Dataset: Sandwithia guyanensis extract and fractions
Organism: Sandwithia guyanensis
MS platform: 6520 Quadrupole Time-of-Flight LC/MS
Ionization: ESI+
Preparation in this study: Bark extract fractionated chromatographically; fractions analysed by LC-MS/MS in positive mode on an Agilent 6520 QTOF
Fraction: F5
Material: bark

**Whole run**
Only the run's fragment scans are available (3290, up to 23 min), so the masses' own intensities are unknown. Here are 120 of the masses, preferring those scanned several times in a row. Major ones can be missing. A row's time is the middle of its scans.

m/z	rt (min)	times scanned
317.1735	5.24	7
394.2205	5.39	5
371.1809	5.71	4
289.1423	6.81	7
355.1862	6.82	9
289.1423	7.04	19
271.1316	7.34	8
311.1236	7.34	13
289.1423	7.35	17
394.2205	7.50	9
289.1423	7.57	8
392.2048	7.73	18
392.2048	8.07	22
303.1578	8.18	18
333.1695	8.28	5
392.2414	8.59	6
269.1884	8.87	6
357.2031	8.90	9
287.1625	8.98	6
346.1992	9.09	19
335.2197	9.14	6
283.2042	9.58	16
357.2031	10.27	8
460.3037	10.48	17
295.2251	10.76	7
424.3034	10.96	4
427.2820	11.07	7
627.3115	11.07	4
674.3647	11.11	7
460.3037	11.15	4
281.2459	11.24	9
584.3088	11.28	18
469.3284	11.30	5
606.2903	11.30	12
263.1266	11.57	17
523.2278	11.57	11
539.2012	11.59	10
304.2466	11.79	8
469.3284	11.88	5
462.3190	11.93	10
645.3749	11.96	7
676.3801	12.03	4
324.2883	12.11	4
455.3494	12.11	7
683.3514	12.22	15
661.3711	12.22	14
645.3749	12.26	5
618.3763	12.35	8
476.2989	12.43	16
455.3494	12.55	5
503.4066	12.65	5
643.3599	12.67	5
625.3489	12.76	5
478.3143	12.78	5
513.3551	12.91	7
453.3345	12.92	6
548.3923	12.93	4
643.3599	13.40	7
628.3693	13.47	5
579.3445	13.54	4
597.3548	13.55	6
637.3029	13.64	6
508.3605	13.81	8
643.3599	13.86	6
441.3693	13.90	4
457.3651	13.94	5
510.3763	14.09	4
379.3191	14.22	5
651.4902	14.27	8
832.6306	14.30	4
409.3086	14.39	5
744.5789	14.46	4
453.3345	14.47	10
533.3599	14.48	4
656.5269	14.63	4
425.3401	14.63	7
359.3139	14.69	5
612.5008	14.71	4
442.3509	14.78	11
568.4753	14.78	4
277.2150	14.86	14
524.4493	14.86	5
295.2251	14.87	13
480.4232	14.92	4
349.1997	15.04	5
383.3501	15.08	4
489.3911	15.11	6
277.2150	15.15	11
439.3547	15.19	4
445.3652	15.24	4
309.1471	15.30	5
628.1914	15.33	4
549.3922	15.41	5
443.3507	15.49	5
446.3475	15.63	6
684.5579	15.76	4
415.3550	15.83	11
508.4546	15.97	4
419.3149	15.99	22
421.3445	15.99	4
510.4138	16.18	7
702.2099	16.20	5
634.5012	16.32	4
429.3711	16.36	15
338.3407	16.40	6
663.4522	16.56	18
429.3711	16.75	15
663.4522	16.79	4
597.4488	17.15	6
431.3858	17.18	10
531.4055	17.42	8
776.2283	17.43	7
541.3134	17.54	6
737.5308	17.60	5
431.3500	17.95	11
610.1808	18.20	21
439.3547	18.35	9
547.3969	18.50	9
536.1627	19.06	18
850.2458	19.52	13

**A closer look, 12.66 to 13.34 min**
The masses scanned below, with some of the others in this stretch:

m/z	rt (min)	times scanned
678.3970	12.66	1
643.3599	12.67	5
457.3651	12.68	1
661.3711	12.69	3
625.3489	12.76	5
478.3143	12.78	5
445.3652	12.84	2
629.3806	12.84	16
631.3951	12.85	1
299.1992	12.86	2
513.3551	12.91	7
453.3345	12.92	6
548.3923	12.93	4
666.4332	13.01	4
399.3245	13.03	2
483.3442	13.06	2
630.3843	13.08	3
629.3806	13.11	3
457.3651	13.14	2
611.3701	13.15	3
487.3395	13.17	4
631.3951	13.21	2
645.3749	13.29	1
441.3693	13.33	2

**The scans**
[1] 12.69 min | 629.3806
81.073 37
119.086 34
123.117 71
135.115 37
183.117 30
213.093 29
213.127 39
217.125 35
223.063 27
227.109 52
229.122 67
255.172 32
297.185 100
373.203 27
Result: Tentative composition C40H53O6+.
Fragment ions: m/z 119.086 C9H11+; m/z 123.117 C9H15+; m/z 183.117 C14H15+; m/z 213.127 C15H17O+; m/z 229.122 C15H17O2+; m/z 297.185 C20H25O2+; m/z 373.203 C22H29O5+

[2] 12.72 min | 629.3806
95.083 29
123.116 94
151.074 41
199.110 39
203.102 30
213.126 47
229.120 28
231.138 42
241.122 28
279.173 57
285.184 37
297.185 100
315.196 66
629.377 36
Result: Tentative composition C40H53O6+.
Fragment ions: m/z 123.116 C9H15+; m/z 231.138 C15H19O2+; m/z 241.122 C16H17O2+; m/z 279.173 C20H23O+; m/z 285.184 C19H25O2+; m/z 297.185 C20H25O2+; m/z 315.196 C20H27O3+; m/z 629.377 C40H53O6+ precursor

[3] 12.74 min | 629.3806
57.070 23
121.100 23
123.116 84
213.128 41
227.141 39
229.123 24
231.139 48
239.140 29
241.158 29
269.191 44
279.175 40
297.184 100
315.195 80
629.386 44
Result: Tentative composition C40H53O6+.
Fragment ions: m/z 57.070 C4H9+; m/z 123.116 C9H15+; m/z 213.128 C15H17O+; m/z 229.123 C15H17O2+; m/z 269.191 C19H25O+; m/z 279.175 C20H23O+; m/z 297.184 C20H25O2+; m/z 315.195 C20H27O3+; m/z 629.386 C40H53O6+ precursor

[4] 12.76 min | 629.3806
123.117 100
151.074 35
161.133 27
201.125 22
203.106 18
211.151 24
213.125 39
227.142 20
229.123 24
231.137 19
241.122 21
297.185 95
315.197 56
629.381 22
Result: Tentative composition C40H53O6+.
Fragment ions: m/z 123.117 C9H15+; m/z 161.133 C12H17+; m/z 227.142 C16H19O+; m/z 229.123 C15H17O2+; m/z 231.137 C15H19O2+; m/z 241.122 C16H17O2+; m/z 297.185 C20H25O2+; m/z 315.197 C20H27O3+; m/z 629.381 C40H53O6+ precursor

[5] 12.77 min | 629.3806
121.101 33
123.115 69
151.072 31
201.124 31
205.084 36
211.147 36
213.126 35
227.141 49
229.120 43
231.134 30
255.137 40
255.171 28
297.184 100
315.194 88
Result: Tentative composition C40H53O6+. A better scan would help confirm this.

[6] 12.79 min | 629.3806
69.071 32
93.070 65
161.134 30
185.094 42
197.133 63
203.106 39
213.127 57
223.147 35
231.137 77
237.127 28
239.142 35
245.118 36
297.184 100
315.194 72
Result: Tentative composition C40H53O6+.
Fragment ions: m/z 69.071 C5H9+; m/z 93.070 C7H9+; m/z 161.134 C12H17+; m/z 197.133 C15H17+; m/z 203.106 C13H15O2+; m/z 213.127 C15H17O+; m/z 231.137 C15H19O2+; m/z 237.127 C17H17O+; m/z 245.118 C15H17O3+; m/z 297.184 C20H25O2+; m/z 315.194 C20H27O3+

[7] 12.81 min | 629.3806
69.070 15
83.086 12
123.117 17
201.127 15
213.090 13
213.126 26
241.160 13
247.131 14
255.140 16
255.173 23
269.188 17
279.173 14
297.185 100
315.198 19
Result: Tentative composition C40H53O6+.

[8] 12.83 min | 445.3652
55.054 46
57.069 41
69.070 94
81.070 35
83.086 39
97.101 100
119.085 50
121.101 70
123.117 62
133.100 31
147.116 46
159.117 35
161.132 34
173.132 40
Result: C29H49O3+; most likely C29H48O3 as [M+H]+. No structure assigned.
Fragment ions: m/z 55.054 C4H7+; m/z 57.069 C4H9+; m/z 69.070 C5H9+; m/z 81.070 C6H9+; m/z 83.086 C6H11+; m/z 97.101 C7H13+; m/z 119.085 C9H11+; m/z 123.117 C9H15+; m/z 147.116 C11H15+; m/z 159.117 C12H15+; m/z 161.132 C12H17+; m/z 173.132 C13H17+

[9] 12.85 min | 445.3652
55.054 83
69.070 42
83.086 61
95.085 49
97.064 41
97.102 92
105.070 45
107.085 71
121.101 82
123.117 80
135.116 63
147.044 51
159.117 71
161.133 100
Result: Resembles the [M+H-H2O]+ spectrum of Protopanaxadiol (CC(C)=CCCC(C)(O)C1CCC2(C)C1C(O)CC1C3(C)CCC(O)C(C)(C)C3CCC12C, m/z 443.3884); the precursor differs by +O -CH2. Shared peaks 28, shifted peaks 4. That gives C29H49O3+. The formula is firmer than the structure.
Fragment ions: m/z 55.054 C4H7+; m/z 69.070 C5H9+; m/z 83.086 C6H11+; m/z 95.085 C7H11+; m/z 97.102 C7H13+; m/z 105.070 C8H9+; m/z 107.085 C8H11+; m/z 123.117 C9H15+; m/z 135.116 C10H15+; m/z 159.117 C12H15+; m/z 161.133 C12H17+

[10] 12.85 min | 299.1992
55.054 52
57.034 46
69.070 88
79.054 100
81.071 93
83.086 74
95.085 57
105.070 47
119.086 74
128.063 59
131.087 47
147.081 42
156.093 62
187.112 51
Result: Ion formula C20H27O2+; adduct and structure open.
Fragment ions: m/z 55.054 C4H7+; m/z 57.034 C3H5O+; m/z 69.070 C5H9+; m/z 79.054 C6H7+; m/z 81.071 C6H9+; m/z 83.086 C6H11+; m/z 95.085 C7H11+; m/z 105.070 C8H9+; m/z 119.086 C9H11+; m/z 128.063 C10H8+•; m/z 147.081 C10H11O+; m/z 156.093 C12H12+•; m/z 187.112 C13H15O+

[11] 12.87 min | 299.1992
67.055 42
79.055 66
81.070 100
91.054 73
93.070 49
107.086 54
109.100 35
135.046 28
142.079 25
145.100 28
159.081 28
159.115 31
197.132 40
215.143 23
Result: Ion formula C20H27O2+; adduct and structure open.
Fragment ions: m/z 79.055 C6H7+; m/z 81.070 C6H9+; m/z 91.054 C7H7+; m/z 93.070 C7H9+; m/z 107.086 C8H11+; m/z 109.100 C8H13+; m/z 159.081 C11H11O+; m/z 197.132 C15H17+; m/z 215.143 C15H19O+
Ranked candidates for C20H26O2 [M+H]+: 0.09 Norethynodrel, C#CC1(O)CCC2C3CCC4=C(CCC(=O)C4)C3CCC21C; 0.07 norethindrone, C#CC1(O)CCC2C3CC=C4CC(=O)CCC4C3CCC21C; 0.84 other

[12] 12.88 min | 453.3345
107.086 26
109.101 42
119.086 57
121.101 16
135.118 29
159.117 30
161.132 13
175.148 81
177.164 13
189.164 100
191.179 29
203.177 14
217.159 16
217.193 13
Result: Level 3: related to the [M+H-H2O]+ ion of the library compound, CC(=CCCC(C)C1CCC2(C)C3=CCC4C(C)(C)C(=O)CCC4(C)C3CCC12C)C(=O)O, with +O (+15.9949 Da). 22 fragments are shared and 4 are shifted. That gives C30H45O3+. Treat the relationship as a lead only.
Fragment ions: m/z 107.086 C8H11+; m/z 109.101 C8H13+; m/z 119.086 C9H11+; m/z 135.118 C10H15+; m/z 159.117 C12H15+; m/z 161.132 C12H17+; m/z 175.148 C13H19+; m/z 189.164 C14H21+; m/z 217.159 C15H21O+

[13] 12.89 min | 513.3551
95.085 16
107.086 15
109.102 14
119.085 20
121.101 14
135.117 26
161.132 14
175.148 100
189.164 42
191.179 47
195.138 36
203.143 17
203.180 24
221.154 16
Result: C32H49O5+; most likely C32H48O5 as [M+H]+. No structure assigned.
Fragment ions: m/z 95.085 C7H11+; m/z 107.086 C8H11+; m/z 109.102 C8H13+; m/z 119.085 C9H11+; m/z 135.117 C10H15+; m/z 161.132 C12H17+; m/z 175.148 C13H19+; m/z 189.164 C14H21+; m/z 191.179 C14H23+; m/z 195.138 C12H19O2+; m/z 203.143 C14H19O+; m/z 203.180 C15H23+; m/z 221.154 C14H21O2+
Ranked candidates for C32H48O5 [M+H]+: 0.09 CC(=O)OC1CCC2(C)C(CCC3(C)C2CCC2C4=C(C(C)C)C(=O)CC4(C(=O)O)CCC23C)C1(C)C; 0.05 CC(=O)OC1CCC2(C)C(CCC3(C)C2CCC2C4C(C)C5(C)OC(=O)C4(CCC23C)CC5=O)C1(C)C; 0.86 other

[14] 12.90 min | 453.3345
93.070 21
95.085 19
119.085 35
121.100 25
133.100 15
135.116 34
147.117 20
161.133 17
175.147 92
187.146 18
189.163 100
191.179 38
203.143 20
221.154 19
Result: Ion formula C30H45O3+; adduct and structure open.
Fragment ions: m/z 93.070 C7H9+; m/z 95.085 C7H11+; m/z 119.085 C9H11+; m/z 133.100 C10H13+; m/z 135.116 C10H15+; m/z 147.117 C11H15+; m/z 161.133 C12H17+; m/z 189.163 C14H21+; m/z 191.179 C14H23+; m/z 203.143 C14H19O+; m/z 221.154 C14H21O2+

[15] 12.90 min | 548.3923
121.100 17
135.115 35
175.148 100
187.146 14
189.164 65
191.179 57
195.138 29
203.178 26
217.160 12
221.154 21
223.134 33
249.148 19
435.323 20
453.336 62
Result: C32H54NO6+; most likely C32H50O6 as [M+NH4]+. No structure assigned.
Fragment ions: m/z 175.148 C13H19+; m/z 189.164 C14H21+; m/z 191.179 C14H23+; m/z 195.138 C12H19O2+; m/z 217.160 C15H21O+; m/z 221.154 C14H21O2+; m/z 223.134 C13H19O3+; m/z 249.148 C15H21O3+; m/z 453.336 C30H45O3+

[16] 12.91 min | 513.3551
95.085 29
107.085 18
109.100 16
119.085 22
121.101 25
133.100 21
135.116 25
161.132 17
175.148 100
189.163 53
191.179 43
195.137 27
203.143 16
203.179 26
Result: Comes out with scan 15, and the two masses fit one molecule, C32H50O6, as [M+NH4]+ there and [M+H-H2O]+ here. That would make the ion C32H49O5+.
Fragment ions: m/z 95.085 C7H11+; m/z 107.085 C8H11+; m/z 119.085 C9H11+; m/z 135.116 C10H15+; m/z 161.132 C12H17+; m/z 175.148 C13H19+; m/z 189.163 C14H21+; m/z 191.179 C14H23+; m/z 195.137 C12H19O2+; m/z 203.143 C14H19O+; m/z 203.179 C15H23+
Ranked candidates for C32H48O5 [M+H]+: 0.09 CC(=O)OC1CCC2(C)C(CCC3(C)C2CCC2C4=C(C(C)C)C(=O)CC4(C(=O)O)CCC23C)C1(C)C; 0.05 CC(=O)OC1CCC2(C)C(CCC3(C)C2CCC2C4C(C)C5(C)OC(=O)C4(CCC23C)CC5=O)C1(C)C; 0.86 other

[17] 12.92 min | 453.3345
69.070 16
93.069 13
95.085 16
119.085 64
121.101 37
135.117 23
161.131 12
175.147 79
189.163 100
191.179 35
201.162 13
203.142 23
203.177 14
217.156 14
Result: Ion formula C30H45O3+; adduct and structure open.
Fragment ions: m/z 69.070 C5H9+; m/z 93.069 C7H9+; m/z 95.085 C7H11+; m/z 119.085 C9H11+; m/z 135.117 C10H15+; m/z 189.163 C14H21+; m/z 191.179 C14H23+

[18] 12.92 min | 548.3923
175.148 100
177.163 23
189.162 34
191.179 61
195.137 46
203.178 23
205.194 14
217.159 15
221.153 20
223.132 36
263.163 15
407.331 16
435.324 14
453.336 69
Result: C32H54NO6+; most likely C32H50O6 as [M+NH4]+. No structure assigned.
Fragment ions: m/z 175.148 C13H19+; m/z 177.163 C13H21+; m/z 191.179 C14H23+; m/z 195.137 C12H19O2+; m/z 217.159 C15H21O+; m/z 221.153 C14H21O2+; m/z 223.132 C13H19O3+; m/z 263.163 C16H23O3+; m/z 407.331 C29H43O+; m/z 435.324 C30H43O2+; m/z 453.336 C30H45O3+

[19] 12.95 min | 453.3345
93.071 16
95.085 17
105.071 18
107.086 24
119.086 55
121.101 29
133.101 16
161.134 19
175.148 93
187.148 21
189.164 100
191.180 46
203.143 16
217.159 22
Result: Ion formula C30H45O3+; adduct and structure open.
Fragment ions: m/z 93.071 C7H9+; m/z 95.085 C7H11+; m/z 107.086 C8H11+; m/z 119.086 C9H11+; m/z 133.101 C10H13+; m/z 161.134 C12H17+; m/z 175.148 C13H19+; m/z 187.148 C14H19+; m/z 189.164 C14H21+; m/z 191.180 C14H23+; m/z 203.143 C14H19O+; m/z 217.159 C15H21O+

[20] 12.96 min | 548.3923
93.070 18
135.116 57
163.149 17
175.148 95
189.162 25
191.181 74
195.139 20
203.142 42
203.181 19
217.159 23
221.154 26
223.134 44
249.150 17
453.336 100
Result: C32H54NO6+; most likely C32H50O6 as [M+NH4]+. No structure assigned.
Fragment ions: m/z 93.070 C7H9+; m/z 135.116 C10H15+; m/z 163.149 C12H19+; m/z 175.148 C13H19+; m/z 195.139 C12H19O2+; m/z 203.142 C14H19O+; m/z 217.159 C15H21O+; m/z 221.154 C14H21O2+; m/z 249.150 C15H21O3+; m/z 453.336 C30H45O3+

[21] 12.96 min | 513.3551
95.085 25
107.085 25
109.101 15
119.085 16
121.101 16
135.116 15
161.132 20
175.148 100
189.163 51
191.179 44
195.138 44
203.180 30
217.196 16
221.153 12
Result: Appears at about the same time as scan 15, and the two masses fit one molecule, C32H50O6, as [M+NH4]+ there and [M+H-H2O]+ here. So this ion is probably C32H49O5+.
Fragment ions: m/z 95.085 C7H11+; m/z 107.085 C8H11+; m/z 109.101 C8H13+; m/z 119.085 C9H11+; m/z 135.116 C10H15+; m/z 161.132 C12H17+; m/z 175.148 C13H19+; m/z 189.163 C14H21+; m/z 191.179 C14H23+; m/z 195.138 C12H19O2+; m/z 203.180 C15H23+; m/z 217.196 C16H25+; m/z 221.153 C14H21O2+
Ranked candidates for C32H48O5 [M+H]+: 0.09 CC(=O)OC1CCC2(C)C(CCC3(C)C2CCC2C4=C(C(C)C)C(=O)CC4(C(=O)O)CCC23C)C1(C)C; 0.05 CC(=O)OC1CCC2(C)C(CCC3(C)C2CCC2C4C(C)C5(C)OC(=O)C4(CCC23C)CC5=O)C1(C)C; 0.86 other

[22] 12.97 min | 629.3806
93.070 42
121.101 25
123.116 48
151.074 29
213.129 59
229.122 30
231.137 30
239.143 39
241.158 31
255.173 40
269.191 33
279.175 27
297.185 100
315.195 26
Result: Ion formula C40H53O6+; adduct and structure open.
Fragment ions: m/z 93.070 C7H9+; m/z 229.122 C15H17O2+; m/z 231.137 C15H19O2+; m/z 239.143 C17H19O+; m/z 241.158 C17H21O+; m/z 255.173 C18H23O+; m/z 269.191 C19H25O+; m/z 279.175 C20H23O+; m/z 297.185 C20H25O2+; m/z 315.195 C20H27O3+

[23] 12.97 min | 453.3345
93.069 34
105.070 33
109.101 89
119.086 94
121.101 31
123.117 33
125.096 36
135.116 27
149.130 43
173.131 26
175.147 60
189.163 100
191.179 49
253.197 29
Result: Ion formula C30H45O3+; adduct and structure open.
Fragment ions: m/z 93.069 C7H9+; m/z 105.070 C8H9+; m/z 109.101 C8H13+; m/z 119.086 C9H11+; m/z 123.117 C9H15+; m/z 125.096 C8H13O+; m/z 135.116 C10H15+; m/z 189.163 C14H21+; m/z 191.179 C14H23+

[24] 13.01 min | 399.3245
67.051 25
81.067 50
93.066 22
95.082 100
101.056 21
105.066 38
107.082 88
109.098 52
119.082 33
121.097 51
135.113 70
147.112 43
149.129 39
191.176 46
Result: Tentative composition C27H43O2+. May be an in-source fragment. Some main peaks are unassigned, so the spectrum may be mixed.

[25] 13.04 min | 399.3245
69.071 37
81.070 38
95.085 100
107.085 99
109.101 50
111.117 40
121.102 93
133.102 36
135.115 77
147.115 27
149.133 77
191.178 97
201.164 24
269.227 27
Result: Ion formula C27H43O2+; adduct and structure open.
Fragment ions: m/z 69.071 C5H9+; m/z 81.070 C6H9+; m/z 95.085 C7H11+; m/z 107.085 C8H11+; m/z 109.101 C8H13+; m/z 111.117 C8H15+; m/z 133.102 C10H13+; m/z 149.133 C11H17+; m/z 201.164 C15H21+; m/z 269.227 C20H29+
Ranked candidates for C27H44O3 [M+H-H2O]+: 0.19 3-Epicabraleahydroxylactone, CC1(C2CCC3(C)C2CCC2C4(C)CCC(O)C(C)(C)C4CCC23C)CCC(=O)O1; 0.81 other

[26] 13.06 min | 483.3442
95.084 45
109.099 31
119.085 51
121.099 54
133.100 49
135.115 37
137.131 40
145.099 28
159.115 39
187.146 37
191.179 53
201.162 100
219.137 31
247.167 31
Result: Small ions: 133.100 C10H13+. Tentative formulas, best first: C29H48NaO4+, score 0.08.

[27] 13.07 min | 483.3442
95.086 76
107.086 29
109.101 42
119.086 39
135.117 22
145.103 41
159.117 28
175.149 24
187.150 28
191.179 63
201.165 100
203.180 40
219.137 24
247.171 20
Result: Precursor ion composition C31H47O4+; no structure assigned.
Fragment ions: m/z 95.086 C7H11+; m/z 107.086 C8H11+; m/z 109.101 C8H13+; m/z 119.086 C9H11+; m/z 135.117 C10H15+; m/z 159.117 C12H15+; m/z 175.149 C13H19+; m/z 191.179 C14H23+; m/z 201.165 C15H21+; m/z 203.180 C15H23+

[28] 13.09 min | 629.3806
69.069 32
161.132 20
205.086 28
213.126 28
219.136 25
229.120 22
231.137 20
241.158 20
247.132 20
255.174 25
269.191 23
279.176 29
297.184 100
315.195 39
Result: Tentative composition C40H53O6+.
Fragment ions: m/z 69.069 C5H9+; m/z 161.132 C12H17+; m/z 205.086 C12H13O3+; m/z 241.158 C17H21O+; m/z 247.132 C15H19O3+; m/z 255.174 C18H23O+; m/z 269.191 C19H25O+; m/z 279.176 C20H23O+; m/z 297.184 C20H25O2+; m/z 315.195 C20H27O3+

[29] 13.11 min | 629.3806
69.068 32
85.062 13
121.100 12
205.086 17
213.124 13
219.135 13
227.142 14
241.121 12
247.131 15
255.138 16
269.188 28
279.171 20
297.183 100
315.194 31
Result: Ion formula C40H53O6+; adduct and structure open. A better scan would help confirm this.

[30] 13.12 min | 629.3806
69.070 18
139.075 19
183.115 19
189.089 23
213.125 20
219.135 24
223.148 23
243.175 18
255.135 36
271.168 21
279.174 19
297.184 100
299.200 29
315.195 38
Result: Ion formula C40H53O6+; adduct and structure open. A better scan would help confirm this.
Fragment ions: m/z 69.070 C5H9+; m/z 139.075 C8H11O2+; m/z 223.148 C17H19+; m/z 243.175 C17H23O+; m/z 279.174 C20H23O+; m/z 297.184 C20H25O2+; m/z 299.200 C20H27O2+; m/z 315.195 C20H27O3+

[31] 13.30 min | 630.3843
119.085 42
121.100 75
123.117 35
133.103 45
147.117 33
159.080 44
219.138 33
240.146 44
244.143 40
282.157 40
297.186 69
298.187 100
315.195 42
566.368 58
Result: Tentative composition C40H53O6+. What was isolated is the M+1 isotope of that ion.

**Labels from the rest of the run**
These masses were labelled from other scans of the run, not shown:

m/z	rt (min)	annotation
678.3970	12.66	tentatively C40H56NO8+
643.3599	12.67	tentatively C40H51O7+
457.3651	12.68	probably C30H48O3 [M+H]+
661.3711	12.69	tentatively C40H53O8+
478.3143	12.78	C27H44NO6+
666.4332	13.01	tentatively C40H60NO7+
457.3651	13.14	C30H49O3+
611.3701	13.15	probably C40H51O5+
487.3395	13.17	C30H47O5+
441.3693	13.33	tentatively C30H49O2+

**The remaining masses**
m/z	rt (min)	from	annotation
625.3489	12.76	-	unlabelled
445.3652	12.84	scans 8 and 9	probably C29H48O3 [M+H]+
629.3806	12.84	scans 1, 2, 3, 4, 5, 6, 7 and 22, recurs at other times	tentatively C40H53O6+ (perhaps background, or a peak's tail)
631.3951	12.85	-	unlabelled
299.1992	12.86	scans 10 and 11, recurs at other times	C20H27O2+ (perhaps background, or a peak's tail)
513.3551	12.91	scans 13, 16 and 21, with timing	probably [M+H-H2O]+ of the molecule that gives 548.3923 (C32H50O6)
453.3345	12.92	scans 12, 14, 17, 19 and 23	C30H45O3+
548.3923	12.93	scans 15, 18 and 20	probably C32H50O6 [M+NH4]+
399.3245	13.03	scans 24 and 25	tentatively C27H43O2+ (the spectrum may be mixed)
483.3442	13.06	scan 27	C31H47O4+
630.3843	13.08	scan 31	perhaps an isotope peak of C40H53O6+
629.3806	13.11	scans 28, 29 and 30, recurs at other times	tentatively C40H53O6+ (perhaps background, or a peak's tail)
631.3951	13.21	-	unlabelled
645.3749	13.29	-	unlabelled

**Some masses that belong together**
- At 12.93 min, 2 masses probably come from one molecule, C32H50O6: 548.3923 [M+NH4]+ and 513.3551 [M+H-H2O]+.